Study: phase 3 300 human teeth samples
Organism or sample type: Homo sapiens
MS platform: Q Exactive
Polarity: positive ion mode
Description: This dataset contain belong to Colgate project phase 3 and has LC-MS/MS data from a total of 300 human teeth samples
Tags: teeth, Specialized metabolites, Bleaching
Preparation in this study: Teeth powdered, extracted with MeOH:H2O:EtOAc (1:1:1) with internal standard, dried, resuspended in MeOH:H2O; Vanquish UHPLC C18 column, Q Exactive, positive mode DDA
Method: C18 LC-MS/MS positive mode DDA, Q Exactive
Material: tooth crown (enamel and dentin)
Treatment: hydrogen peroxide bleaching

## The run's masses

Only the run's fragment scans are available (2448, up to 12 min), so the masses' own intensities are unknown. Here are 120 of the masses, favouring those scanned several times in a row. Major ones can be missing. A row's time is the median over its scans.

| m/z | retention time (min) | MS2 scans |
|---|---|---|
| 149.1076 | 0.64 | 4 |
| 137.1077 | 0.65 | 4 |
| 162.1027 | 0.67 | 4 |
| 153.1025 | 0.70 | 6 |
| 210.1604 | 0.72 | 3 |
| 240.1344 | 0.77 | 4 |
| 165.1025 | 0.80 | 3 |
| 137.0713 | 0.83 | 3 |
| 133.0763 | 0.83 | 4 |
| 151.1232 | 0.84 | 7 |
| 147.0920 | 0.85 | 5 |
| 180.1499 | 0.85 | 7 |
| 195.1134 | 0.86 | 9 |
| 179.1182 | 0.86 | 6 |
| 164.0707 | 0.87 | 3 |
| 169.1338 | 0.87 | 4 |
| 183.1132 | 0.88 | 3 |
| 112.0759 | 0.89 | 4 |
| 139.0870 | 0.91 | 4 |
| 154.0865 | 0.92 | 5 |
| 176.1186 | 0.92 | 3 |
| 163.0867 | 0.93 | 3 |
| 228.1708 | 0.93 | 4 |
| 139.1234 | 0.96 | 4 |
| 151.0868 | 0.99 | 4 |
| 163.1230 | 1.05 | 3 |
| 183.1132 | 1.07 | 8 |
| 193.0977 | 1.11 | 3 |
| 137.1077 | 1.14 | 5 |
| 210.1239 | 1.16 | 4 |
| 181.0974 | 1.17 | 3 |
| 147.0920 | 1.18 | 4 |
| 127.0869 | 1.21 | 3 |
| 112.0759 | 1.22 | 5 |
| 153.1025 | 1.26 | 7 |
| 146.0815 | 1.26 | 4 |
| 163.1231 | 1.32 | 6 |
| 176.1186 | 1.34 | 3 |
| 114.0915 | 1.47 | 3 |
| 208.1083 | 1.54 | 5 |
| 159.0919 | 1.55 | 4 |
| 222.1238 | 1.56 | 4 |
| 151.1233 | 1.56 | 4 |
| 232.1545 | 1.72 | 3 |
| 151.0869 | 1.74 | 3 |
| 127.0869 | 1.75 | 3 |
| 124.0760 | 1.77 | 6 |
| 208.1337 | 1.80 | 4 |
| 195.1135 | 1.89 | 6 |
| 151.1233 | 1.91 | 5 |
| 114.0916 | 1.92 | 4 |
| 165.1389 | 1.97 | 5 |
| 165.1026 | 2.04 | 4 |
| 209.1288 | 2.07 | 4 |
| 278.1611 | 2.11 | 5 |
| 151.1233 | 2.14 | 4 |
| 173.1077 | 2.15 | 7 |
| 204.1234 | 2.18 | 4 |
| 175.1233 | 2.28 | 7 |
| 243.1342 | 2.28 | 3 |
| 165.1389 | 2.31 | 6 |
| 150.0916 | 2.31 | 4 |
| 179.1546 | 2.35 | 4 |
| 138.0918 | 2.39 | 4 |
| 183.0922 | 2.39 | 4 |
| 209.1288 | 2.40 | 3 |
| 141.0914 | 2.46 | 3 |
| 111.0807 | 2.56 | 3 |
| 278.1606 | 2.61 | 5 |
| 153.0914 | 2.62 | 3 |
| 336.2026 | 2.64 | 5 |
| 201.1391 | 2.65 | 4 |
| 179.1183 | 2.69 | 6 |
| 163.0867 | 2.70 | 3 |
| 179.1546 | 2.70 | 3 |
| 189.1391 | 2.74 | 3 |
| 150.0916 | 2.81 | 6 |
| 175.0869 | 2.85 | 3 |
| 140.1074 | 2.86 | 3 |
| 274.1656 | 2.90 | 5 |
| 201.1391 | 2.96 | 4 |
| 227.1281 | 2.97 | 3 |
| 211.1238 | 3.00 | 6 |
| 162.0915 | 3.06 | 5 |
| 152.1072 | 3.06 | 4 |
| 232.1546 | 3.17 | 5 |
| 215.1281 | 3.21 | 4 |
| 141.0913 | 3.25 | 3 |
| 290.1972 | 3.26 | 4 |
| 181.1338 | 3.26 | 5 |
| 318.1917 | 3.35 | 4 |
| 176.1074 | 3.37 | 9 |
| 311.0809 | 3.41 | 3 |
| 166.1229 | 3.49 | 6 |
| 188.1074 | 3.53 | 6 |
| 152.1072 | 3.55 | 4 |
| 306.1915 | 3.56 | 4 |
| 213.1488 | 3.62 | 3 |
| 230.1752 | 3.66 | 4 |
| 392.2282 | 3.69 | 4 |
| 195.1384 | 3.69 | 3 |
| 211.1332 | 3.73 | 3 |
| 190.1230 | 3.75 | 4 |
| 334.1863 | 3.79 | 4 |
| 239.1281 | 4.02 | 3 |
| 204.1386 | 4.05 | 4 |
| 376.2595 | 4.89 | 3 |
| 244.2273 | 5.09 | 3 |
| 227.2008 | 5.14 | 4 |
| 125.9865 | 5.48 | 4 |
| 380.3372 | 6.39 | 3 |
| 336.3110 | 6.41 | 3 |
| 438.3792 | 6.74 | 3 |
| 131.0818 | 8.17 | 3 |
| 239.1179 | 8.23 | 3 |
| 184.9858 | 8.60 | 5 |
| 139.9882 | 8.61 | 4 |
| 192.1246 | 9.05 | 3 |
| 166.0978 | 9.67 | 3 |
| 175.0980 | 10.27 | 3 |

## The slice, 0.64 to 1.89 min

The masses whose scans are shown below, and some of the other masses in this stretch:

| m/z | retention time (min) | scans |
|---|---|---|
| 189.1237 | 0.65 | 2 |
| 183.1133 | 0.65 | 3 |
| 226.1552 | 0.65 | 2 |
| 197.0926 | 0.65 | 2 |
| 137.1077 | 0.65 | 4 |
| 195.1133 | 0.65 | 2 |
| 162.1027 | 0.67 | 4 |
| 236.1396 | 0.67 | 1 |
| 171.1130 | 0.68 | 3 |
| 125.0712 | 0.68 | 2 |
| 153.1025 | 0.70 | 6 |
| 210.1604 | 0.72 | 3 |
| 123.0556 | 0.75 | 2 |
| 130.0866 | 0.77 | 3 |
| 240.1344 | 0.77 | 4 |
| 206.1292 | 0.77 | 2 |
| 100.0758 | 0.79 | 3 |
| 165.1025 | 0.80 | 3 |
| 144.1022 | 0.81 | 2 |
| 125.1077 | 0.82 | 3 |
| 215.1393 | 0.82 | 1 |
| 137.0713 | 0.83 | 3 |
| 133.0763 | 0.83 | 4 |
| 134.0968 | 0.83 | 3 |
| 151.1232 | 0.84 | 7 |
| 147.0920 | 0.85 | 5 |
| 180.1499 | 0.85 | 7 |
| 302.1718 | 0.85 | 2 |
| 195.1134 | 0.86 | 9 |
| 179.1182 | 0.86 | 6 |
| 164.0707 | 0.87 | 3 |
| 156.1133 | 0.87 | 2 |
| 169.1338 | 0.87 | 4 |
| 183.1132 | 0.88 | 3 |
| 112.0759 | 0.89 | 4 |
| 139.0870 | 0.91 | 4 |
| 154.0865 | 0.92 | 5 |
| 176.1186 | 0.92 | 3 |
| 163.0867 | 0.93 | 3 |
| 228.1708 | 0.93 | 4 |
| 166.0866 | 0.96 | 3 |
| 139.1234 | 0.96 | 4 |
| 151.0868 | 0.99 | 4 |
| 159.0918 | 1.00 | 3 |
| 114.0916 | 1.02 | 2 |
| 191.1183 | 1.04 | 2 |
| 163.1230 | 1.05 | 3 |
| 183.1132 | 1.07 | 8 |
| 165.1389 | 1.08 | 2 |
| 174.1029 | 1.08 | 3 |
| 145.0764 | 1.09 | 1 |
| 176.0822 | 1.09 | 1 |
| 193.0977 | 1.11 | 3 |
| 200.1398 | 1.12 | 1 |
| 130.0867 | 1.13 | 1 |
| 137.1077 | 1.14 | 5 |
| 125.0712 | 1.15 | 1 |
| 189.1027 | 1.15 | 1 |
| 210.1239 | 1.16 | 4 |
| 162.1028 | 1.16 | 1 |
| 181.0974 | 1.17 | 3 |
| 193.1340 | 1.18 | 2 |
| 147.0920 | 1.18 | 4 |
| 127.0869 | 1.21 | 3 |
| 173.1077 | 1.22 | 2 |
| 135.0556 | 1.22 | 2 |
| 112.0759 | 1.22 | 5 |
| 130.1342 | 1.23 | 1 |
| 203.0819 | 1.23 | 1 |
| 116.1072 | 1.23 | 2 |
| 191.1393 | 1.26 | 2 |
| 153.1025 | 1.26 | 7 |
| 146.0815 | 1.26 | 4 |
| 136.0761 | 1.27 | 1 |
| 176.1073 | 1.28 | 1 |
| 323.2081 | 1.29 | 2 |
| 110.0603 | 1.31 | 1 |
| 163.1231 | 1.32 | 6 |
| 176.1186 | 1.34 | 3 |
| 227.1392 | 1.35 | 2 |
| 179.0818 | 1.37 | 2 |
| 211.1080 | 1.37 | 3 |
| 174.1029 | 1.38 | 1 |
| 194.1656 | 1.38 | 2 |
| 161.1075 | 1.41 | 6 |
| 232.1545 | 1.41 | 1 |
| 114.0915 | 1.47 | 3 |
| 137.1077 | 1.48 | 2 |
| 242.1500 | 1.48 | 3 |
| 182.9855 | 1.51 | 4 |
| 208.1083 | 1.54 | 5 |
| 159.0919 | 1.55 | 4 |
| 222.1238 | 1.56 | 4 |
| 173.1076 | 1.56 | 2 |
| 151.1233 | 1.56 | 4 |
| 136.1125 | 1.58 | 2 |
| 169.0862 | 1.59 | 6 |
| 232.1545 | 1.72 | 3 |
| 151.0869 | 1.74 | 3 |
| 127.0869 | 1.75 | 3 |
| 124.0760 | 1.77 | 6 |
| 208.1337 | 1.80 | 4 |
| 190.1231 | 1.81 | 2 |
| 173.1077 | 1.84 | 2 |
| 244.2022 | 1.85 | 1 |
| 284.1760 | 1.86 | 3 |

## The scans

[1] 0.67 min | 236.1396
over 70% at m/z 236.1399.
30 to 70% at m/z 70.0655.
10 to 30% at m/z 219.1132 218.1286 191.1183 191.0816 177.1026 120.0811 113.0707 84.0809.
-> Composition C12H18N3O2+; not identified further. A better scan would help confirm this.
Assigned peaks: 236.1399 C12H18N3O2+ (precursor); 219.1132 C12H15N2O2+ (NH3 lost); 218.1286 C12H16N3O+ (H2O lost); 191.1183 C11H15N2O+ (CH3NO lost); 191.0816 C10H11N2O2+ (C2H7N lost); 177.1026 C10H13N2O+ (C2H5NO lost); 120.0811 C8H10N+; 113.0707 C5H9N2O+; 84.0809 C5H10N+; 70.0655 C4H8N+

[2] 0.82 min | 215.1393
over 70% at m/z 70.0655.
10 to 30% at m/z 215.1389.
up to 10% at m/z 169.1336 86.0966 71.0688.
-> [M+H]+ of C10H18N2O3; probably H-Pro-Val-OH, CC(C)C(NC(=O)C1CCCN1)C(=O)O or a near isomer.
Assigned peaks: 215.1389 C10H19N2O3+ (precursor); 169.1336 C9H17N2O+ (CH2O2 lost); 86.0966 C5H12N+; 70.0655 C4H8N+

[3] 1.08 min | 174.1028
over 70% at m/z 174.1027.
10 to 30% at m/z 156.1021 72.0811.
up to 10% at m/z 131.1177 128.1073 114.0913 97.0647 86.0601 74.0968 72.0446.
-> Ion formula probably C10H12N3+. This ion alone may not settle the call.

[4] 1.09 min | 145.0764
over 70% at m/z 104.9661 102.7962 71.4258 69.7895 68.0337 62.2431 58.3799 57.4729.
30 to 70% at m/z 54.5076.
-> Ion formula probably C9H9N2+. A better scan would help confirm this. Some main peaks are unassigned, so the spectrum may be mixed.

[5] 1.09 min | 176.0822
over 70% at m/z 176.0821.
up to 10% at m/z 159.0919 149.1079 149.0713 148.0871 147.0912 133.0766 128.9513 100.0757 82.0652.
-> Ion formula probably C9H10N3O+.

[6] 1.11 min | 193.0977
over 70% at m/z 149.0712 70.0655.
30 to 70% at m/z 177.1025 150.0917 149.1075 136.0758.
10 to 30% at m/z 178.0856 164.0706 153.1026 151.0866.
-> Ion formula probably C10H13N2O2+. A better scan would help confirm this.
Assigned peaks: 164.0706 C9H10NO2+ (CH3N lost); 151.0866 C8H11N2O+ (C2H2O lost); 150.0917 C9H12NO+ (HNCO lost); 149.1075 C9H13N2+ (CO2 lost); 149.0712 C8H9N2O+ (C2H4O lost); 136.0758 C8H10NO+ (C2H3NO lost); 70.0655 C4H8N+
Candidates, with the chance of each: O=C1C2CCCN2C(=O)C2=CCCN12 as [M+H]+ (in silico), p=0.09; Pelopurin A, O=C1C2CCCN2C(=O)C2(O)CCCN12 as [M+H-H2O]+, p=0.03; something else, p=0.88

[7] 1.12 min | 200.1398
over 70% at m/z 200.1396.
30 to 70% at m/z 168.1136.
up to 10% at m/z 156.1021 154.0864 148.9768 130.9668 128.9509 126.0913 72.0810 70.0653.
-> Ion formula probably C9H18N3O2+. This ion alone may not settle the call.
Assigned peaks: 200.1396 C9H18N3O2+ (precursor); 168.1136 C8H14N3O+ (CH4O lost); 156.1021 C8H14NO2+ (CH4N2 lost); 154.0864 C8H12NO2+ (CH6N2 lost); 126.0913 C7H12NO+ (C2H6N2O lost); 72.0810 C4H10N+; 70.0653 C4H8N+

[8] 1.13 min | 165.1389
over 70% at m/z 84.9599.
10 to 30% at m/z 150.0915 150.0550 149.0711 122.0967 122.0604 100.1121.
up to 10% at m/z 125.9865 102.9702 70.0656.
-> Composition C10H17N2+; not identified further. A better scan would help confirm this. Some main peaks are unassigned, so the spectrum may be mixed.

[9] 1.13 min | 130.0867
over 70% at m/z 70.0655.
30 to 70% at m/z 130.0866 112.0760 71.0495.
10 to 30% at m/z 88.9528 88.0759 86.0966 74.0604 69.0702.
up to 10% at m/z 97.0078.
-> C6H12NO2+; most likely C6H11NO2 as [M+H]+. No structure assigned.
Assigned peaks: 130.0866 C6H12NO2+ (precursor); 112.0760 C6H10NO+ (H2O lost); 88.0759 C4H10NO+ (C2H2O lost); 86.0966 C5H12N+ (CO2 lost); 74.0604 C3H8NO+ (C3H4O lost); 71.0495 C4H7O+ (C2H5NO lost); 70.0655 C4H8N+ (C2H4O2 lost); 69.0702 C5H9+ (CH3NO2 lost)

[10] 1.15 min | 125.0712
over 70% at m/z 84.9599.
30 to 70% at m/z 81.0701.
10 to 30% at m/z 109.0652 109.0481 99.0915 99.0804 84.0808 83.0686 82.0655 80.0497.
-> Composition C6H9N2O+; not identified further. A better scan would help confirm this. Some main peaks are unassigned, so the spectrum may be mixed.

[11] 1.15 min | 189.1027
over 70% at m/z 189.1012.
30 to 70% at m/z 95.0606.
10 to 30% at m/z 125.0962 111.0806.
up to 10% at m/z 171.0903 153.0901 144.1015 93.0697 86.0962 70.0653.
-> Ion formula probably C11H13N2O+. A better scan would help confirm this.
Assigned peaks: 189.1012 C11H13N2O+ (precursor); 111.0806 C7H11O+ (C4H2N2 lost); 95.0606 C5H7N2+ (C6H6O lost); 93.0697 C7H9+ (C4H4N2O lost); 70.0653 C4H8N+

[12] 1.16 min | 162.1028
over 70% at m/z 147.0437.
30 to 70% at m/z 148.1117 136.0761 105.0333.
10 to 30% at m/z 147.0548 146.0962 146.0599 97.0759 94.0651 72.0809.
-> Composition C9H12N3+; not identified further. A better scan would help confirm this. Some main peaks are unassigned, so the spectrum may be mixed.

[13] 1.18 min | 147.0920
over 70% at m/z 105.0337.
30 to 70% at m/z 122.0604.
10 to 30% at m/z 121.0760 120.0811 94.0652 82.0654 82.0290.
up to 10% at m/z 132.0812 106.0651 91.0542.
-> Ion formula probably C9H11N2+. A better scan would help confirm this. Some main peaks are unassigned, so the spectrum may be mixed.

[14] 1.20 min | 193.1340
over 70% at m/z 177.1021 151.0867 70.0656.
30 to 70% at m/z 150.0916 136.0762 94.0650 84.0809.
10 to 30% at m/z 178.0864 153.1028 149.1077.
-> Ion formula probably C11H17N2O+.
Assigned peaks: 177.1021 C10H13N2O+ (CH4 lost); 153.1028 C8H13N2O+ (C3H4 lost); 151.0867 C8H11N2O+ (C3H6 lost); 150.0916 C9H12NO+ (C2H5N lost); 149.1077 C9H13N2+ (C2H4O lost); 136.0762 C8H10NO+ (C3H7N lost); 94.0650 C6H8N+ (C5H9NO lost); 84.0809 C5H10N+; 70.0656 C4H8N+

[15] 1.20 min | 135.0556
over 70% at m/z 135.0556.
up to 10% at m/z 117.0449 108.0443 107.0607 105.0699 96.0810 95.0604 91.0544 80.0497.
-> Composition C7H7N2O+; not identified further.
Assigned peaks: 135.0556 C7H7N2O+ (precursor); 117.0449 C7H5N2+ (H2O lost); 108.0443 C6H6NO+ (HCN lost); 107.0607 C6H7N2+ (CO lost); 80.0497 C5H6N+ (C2HNO lost)

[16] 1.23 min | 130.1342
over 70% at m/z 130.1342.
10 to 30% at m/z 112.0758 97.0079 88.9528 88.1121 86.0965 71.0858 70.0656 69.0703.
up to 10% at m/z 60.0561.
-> C6H16N3+; most likely C6H15N3 as [M+H]+. No structure assigned.

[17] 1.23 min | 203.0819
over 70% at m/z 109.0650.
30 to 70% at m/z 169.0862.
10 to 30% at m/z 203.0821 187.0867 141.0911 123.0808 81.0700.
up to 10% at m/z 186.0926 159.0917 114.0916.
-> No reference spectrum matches. No confident formula. Small ions: 159.0917 C10H11N2+, 141.0911 C8H13O2+, 123.0808 C8H11O+, 109.0650 C7H9O+, 81.0700 C6H9+.

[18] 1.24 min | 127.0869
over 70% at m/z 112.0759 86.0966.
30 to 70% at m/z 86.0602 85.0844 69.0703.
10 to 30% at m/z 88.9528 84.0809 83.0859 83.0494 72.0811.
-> Ion formula probably C6H11N2O+.

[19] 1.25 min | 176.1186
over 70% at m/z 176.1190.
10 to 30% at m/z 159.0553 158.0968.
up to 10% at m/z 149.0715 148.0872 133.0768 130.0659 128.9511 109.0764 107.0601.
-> Composition C10H14N3+; not identified further. A better scan would help confirm this.

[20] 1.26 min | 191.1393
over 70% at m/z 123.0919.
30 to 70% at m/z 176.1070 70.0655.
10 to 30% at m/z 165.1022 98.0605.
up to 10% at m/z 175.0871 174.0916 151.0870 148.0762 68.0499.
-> Ion formula probably C8H19N2O3+. A better scan would help confirm this.
Assigned peaks: 123.0919 C7H11N2+; 98.0605 C5H8NO+; 70.0655 C4H8N+; 68.0499 C4H6N+

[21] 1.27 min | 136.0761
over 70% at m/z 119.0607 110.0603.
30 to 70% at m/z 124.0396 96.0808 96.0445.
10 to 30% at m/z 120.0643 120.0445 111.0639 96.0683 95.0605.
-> Ion formula probably C8H10NO+. Some main peaks are unassigned, so the spectrum may be mixed.

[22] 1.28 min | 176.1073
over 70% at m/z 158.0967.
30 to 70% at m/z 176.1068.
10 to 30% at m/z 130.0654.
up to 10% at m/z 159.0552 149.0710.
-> C11H14NO+; most likely C11H13NO as [M+H]+. No structure assigned.
Assigned peaks: 176.1068 C11H14NO+ (precursor); 158.0967 C11H12N+ (H2O lost); 130.0654 C9H8N+ (C2H6O lost)

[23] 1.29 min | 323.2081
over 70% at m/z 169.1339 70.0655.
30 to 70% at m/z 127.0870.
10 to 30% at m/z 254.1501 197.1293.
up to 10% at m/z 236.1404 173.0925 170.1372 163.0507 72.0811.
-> C16H27N4O3+; most likely C16H26N4O3 as [M+H]+. No structure assigned.
Assigned peaks: 254.1501 C12H20N3O3+ (C4H7N lost); 236.1404 C12H18N3O2+ (C4H9NO lost); 197.1293 C10H17N2O2+; 169.1339 C9H17N2O+; 163.0507 C8H7N2O2+; 127.0870 C6H11N2O+; 72.0811 C4H10N+; 70.0655 C4H8N+

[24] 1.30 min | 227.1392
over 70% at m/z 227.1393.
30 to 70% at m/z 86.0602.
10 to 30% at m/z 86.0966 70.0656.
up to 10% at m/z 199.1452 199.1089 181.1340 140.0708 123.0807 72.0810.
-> Tentatively cyclo(L-Leu-L-4-Hyp), CC(C)CC1NC(=O)C2CC(O)CN2C1=O or a related isomer (C11H18N2O3, [M+H]+). Likely class: Carboxylic acids and derivatives.
Assigned peaks: 227.1393 C11H19N2O3+ (precursor); 199.1452 C10H19N2O2+ (CO lost); 199.1089 C9H15N2O3+ (C2H4 lost); 181.1340 C10H17N2O+ (CH2O2 lost); 140.0708 C7H10NO2+ (C4H9NO lost); 123.0807 C8H11O+; 86.0966 C5H12N+; 86.0602 C4H8NO+; 72.0810 C4H10N+; 70.0656 C4H8N+
Candidates for C11H18N2O3 [M+H]+, with the chance of each: cyclo(L-Leu-L-4-Hyp), CC(C)CC1NC(=O)C2CC(O)CN2C1=O, p=0.19; CC(C)CC1NC(=O)C2C(O)CCN2C1=O, p=0.09; CCC(C)C1NC(=O)C2CC(O)CN2C1=O, p=0.04; something else, p=0.68

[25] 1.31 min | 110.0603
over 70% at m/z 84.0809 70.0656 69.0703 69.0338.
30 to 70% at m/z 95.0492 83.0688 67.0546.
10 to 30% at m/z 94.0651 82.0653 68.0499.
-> Composition C6H8NO+; not identified further.

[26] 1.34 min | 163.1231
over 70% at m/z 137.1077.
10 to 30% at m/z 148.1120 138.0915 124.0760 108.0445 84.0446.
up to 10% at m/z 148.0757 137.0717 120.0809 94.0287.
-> Composition C10H15N2+; not identified further. A better scan would help confirm this.
Assigned peaks: 137.1077 C8H13N2+ (C2H2 lost); 120.0809 C8H10N+ (C2H5N lost)

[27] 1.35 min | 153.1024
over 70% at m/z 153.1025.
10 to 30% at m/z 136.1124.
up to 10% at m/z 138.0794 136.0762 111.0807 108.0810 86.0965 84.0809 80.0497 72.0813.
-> C8H13N2O+; most likely C8H12N2O as [M+H]+. No structure assigned.
Assigned peaks: 153.1025 C8H13N2O+ (precursor); 138.0794 C7H10N2O+•; 136.0762 C8H10NO+ (NH3 lost); 111.0807 C7H11O+ (CH2N2 lost); 108.0810 C7H10N+ (CH3NO lost); 86.0965 C5H12N+ (C3HNO lost); 84.0809 C5H10N+ (C3H3NO lost); 80.0497 C5H6N+ (C3H7NO lost); 72.0813 C4H10N+ (C4H3NO lost)

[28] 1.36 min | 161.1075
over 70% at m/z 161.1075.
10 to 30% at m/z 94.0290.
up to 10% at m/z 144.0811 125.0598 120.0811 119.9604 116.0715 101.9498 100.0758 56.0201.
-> Ion formula probably C10H13N2+.

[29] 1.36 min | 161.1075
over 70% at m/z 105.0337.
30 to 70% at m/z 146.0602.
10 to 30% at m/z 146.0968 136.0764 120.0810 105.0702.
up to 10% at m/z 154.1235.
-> Ion formula probably C10H13N2+. Some main peaks are unassigned, so the spectrum may be mixed.

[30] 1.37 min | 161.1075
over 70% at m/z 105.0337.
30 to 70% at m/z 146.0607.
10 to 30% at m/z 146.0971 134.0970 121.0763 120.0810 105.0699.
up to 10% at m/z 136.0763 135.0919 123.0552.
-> Ion formula probably C10H13N2+. Some main peaks are unassigned, so the spectrum may be mixed.

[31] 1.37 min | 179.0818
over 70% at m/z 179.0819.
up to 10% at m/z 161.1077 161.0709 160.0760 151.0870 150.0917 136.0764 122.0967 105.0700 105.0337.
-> Ion formula probably C9H11N2O2+.
Assigned peaks: 179.0819 C9H11N2O2+ (precursor); 161.0709 C9H9N2O+ (H2O lost); 151.0870 C8H11N2O+ (CO lost); 136.0764 C8H10NO+ (HNCO lost); 105.0700 C8H9+ (CH2N2O2 lost); 105.0337 C7H5O+ (C2H6N2O lost)

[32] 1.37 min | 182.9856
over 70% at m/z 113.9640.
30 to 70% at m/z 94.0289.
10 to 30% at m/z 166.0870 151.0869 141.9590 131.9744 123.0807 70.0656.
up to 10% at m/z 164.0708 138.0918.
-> Likely iron adduct ion: FeC5H7N2O2+.

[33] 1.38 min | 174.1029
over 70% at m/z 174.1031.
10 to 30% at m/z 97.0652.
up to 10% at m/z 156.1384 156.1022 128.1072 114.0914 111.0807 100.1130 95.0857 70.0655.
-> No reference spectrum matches. No confident formula. Small ions: 111.0807 C7H11O+, 97.0652 C6H9O+, 95.0857 C7H11+, 70.0655 C4H8N+.

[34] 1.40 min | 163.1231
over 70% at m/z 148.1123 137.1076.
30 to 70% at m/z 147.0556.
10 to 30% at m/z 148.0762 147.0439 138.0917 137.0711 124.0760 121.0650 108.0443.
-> Composition C10H15N2+; not identified further.

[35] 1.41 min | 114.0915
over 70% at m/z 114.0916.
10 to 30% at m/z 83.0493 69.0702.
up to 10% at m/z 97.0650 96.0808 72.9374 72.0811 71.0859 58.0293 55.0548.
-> Tentatively Caprolactam, OC1=NCCCCC1 (C6H11NO, [M+H]+).
Assigned peaks: 114.0916 C6H12NO+ (precursor); 97.0650 C6H9O+ (NH3 lost); 96.0808 C6H10N+ (H2O lost); 83.0493 C5H7O+ (CH5N lost); 72.0811 C4H10N+ (C2H2O lost); 71.0859 C5H11+ (HNCO lost); 69.0702 C5H9+ (CH3NO lost); 58.0293 C2H4NO+ (C4H8 lost); 55.0548 C4H7+ (C2H5NO lost)
Candidates for C6H11NO [M+H]+, with the chance of each: Caprolactam, OC1=NCCCCC1, p=0.55; something else, p=0.45

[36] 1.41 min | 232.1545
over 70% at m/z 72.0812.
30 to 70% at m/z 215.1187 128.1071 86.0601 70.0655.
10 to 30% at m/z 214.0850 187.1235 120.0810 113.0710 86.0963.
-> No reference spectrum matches. Tentative formulas, best first: C11H22NO4+ 0.54. Assuming C11H22NO4+: fragments: 128.1071 C7H14NO+, 120.0810 C8H10N+, 86.0963 C5H12N+, 86.0601 C4H8NO+, 72.0812 C4H10N+, 70.0655 C4H8N+. Neutral losses: C6H10O4 to 86.0963.

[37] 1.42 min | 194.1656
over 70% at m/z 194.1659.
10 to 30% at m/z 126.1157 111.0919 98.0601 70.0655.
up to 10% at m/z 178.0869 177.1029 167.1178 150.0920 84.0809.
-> Ion formula probably C11H20N3+. The call may need more than this one scan.

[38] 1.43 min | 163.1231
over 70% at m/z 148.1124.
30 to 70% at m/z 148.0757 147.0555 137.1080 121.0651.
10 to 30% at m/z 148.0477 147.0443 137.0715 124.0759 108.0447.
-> Composition C10H15N2+; not identified further. Some main peaks are unassigned, so the spectrum may be mixed.

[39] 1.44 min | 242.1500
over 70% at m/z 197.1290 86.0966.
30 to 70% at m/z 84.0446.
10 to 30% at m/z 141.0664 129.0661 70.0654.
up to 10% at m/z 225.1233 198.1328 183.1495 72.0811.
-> Tentatively CC(C)CC1NC(=O)C(CCC(N)=O)NC1=O or a related isomer (C11H19N3O3, [M+H]+). Likely class: Carboxylic acids and derivatives.
Assigned peaks: 225.1233 C11H17N2O3+ (NH3 lost); 197.1290 C10H17N2O2+ (CH3NO lost); 183.1495 C10H19N2O+ (CHNO2 lost); 141.0664 C6H9N2O2+; 129.0661 C5H9N2O2+; 86.0966 C5H12N+; 84.0446 C4H6NO+; 72.0811 C4H10N+; 70.0654 C4H8N+

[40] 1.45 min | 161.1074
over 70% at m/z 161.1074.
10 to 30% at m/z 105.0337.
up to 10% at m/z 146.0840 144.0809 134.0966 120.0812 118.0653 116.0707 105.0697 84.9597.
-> Composition C10H13N2+; not identified further.

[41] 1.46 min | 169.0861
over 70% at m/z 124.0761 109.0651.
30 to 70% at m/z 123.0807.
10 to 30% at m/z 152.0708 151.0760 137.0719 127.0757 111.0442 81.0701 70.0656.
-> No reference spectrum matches. No confident formula. Neutral losses: H2O to 151.0760, C2H2O to 127.0757, CH2O2 to 123.0807, C2H4O2 to 109.0651. Small ions: 151.0760 C9H11O2+, 127.0757 C7H11O2+, 124.0761 C7H10NO+, 123.0807 C8H11O+, 111.0442 C6H7O2+, 109.0651 C7H9O+, 81.0701 C6H9+.

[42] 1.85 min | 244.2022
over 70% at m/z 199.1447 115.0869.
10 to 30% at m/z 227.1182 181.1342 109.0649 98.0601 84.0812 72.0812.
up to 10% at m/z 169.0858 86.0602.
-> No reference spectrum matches. Tentative formulas, best first: C12H26N3O2+ 0.49. Neutral losses: C2H7N to 199.1447. Small ions: 115.0869 C5H11N2O+, 98.0601 C5H8NO+, 86.0602 C4H8NO+, 84.0812 C5H10N+, 72.0812 C4H10N+.

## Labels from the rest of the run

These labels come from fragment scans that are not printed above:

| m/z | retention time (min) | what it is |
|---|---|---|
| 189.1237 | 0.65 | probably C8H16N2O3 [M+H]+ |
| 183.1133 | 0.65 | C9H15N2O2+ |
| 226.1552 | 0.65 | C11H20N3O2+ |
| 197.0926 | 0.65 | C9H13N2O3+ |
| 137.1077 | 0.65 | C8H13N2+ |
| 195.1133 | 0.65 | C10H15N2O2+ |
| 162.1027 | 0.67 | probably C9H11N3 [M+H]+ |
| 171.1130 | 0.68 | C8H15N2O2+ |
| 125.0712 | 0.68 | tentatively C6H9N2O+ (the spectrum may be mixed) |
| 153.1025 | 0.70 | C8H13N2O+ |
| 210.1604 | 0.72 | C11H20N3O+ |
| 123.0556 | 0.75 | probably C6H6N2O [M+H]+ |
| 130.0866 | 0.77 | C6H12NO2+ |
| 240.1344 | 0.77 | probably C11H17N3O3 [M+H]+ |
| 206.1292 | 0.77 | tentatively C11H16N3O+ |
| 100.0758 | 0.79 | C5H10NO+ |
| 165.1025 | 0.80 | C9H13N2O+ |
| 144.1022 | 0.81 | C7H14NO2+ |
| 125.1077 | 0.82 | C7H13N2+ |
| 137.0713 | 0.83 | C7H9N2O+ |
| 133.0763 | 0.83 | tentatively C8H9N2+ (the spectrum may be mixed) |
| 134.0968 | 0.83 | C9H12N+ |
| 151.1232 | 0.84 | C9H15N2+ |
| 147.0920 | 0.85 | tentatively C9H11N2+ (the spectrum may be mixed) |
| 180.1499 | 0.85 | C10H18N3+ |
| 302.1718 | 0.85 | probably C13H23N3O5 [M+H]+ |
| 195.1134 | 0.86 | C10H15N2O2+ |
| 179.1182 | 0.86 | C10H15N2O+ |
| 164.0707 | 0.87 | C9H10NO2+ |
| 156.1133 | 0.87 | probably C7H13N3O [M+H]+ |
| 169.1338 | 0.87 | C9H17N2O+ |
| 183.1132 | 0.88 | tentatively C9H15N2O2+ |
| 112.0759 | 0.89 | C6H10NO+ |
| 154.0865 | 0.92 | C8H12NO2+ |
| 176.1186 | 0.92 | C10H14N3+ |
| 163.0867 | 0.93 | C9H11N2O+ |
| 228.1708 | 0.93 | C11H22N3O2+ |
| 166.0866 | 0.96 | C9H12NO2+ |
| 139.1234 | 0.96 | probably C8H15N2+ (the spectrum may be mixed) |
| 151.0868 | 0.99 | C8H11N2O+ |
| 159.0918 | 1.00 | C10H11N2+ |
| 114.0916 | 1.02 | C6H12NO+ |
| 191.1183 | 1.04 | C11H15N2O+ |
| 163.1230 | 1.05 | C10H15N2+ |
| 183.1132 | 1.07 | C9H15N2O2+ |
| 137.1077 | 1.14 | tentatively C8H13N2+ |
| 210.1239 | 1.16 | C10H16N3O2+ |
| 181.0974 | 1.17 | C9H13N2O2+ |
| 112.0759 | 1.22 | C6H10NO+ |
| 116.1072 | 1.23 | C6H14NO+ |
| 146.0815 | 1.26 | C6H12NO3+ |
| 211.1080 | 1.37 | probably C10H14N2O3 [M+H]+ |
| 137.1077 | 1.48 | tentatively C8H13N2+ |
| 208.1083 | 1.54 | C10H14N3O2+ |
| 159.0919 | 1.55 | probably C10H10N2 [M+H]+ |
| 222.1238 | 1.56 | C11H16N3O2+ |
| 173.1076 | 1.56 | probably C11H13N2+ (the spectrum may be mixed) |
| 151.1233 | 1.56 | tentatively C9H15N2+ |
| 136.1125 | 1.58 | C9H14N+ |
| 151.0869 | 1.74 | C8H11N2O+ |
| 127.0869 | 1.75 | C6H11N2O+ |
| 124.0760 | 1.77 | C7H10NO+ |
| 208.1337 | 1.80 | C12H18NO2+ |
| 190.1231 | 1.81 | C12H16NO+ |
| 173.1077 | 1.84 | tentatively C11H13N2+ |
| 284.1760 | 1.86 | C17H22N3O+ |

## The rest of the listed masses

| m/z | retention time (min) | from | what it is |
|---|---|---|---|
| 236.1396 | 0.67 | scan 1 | probably C12H18N3O2+ |
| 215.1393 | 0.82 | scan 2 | likely H-Pro-Val-OH or an isomer, C10H18N2O3 [M+H]+ |
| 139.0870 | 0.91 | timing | probably [M+H-NH3]+ of the molecule that gives 156.1133 (C7H13N3O) |
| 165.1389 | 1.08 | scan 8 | probably C10H17N2+ (the spectrum may be mixed) |
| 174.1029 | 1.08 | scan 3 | tentatively C10H12N3+ |
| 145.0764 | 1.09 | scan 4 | tentatively C9H9N2+ (the spectrum may be mixed) |
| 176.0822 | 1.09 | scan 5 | tentatively C9H10N3O+ |
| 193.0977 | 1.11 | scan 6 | tentatively C10H13N2O2+ |
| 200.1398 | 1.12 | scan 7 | tentatively C9H18N3O2+ |
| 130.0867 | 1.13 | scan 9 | probably C6H11NO2 [M+H]+ |
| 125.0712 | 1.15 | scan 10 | probably C6H9N2O+ (the spectrum may be mixed) |
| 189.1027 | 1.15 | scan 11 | tentatively C11H13N2O+ |
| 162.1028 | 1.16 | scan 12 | probably C9H12N3+ (the spectrum may be mixed) |
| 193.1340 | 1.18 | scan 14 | tentatively C11H17N2O+ |
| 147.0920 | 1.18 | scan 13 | tentatively C9H11N2+ (the spectrum may be mixed) |
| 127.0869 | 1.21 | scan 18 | tentatively C6H11N2O+ |
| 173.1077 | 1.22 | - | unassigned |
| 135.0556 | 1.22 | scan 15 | C7H7N2O+ |
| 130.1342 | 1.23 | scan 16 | probably C6H15N3 [M+H]+ |
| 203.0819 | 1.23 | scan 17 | unassigned |
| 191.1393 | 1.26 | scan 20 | tentatively C8H19N2O3+ |
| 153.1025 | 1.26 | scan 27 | probably C8H12N2O [M+H]+ |
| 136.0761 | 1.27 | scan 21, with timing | probably [M+H-NH3]+ of the molecule that gives 153.1025 (C8H12N2O) |
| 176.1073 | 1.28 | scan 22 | probably C11H13NO [M+H]+ |
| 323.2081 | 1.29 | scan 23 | probably C16H26N4O3 [M+H]+ |
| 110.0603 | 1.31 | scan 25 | probably C6H8NO+ |
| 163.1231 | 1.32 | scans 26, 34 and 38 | probably C10H15N2+ |
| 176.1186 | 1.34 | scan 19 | probably C10H14N3+ |
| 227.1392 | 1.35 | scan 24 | tentatively cyclo(L-Leu-L-4-Hyp) or an isomer, C11H18N2O3 [M+H]+ |
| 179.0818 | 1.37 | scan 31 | tentatively C9H11N2O2+ |
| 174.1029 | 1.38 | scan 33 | unassigned |
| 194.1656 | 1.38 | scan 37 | tentatively C11H20N3+ |
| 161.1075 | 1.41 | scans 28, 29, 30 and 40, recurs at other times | tentatively C10H13N2+ (perhaps background, or a peak's tail) |
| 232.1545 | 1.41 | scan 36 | unassigned |
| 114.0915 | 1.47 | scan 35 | tentatively Caprolactam, C6H11NO [M+H]+, usually a lab contaminant |
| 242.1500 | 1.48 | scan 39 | tentatively CC(C)CC1NC(=O)C(CCC(N)=O)NC1=O or an isomer, C11H19N3O3 [M+H]+ |
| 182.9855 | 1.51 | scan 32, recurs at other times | probably an iron adduct ion (perhaps background, or a peak's tail) |
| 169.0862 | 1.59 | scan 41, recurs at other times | unassigned (perhaps background, or a peak's tail) |
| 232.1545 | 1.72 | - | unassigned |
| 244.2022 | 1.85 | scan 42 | unassigned |

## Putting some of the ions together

- At 0.87 min, 2 masses probably come from one molecule, C7H13N3O: 156.1133 [M+H]+ and 139.0870 [M+H-NH3]+.
- At 1.26 min, 2 masses probably come from one molecule, C8H12N2O: 153.1025 [M+H]+ and 136.0761 [M+H-NH3]+.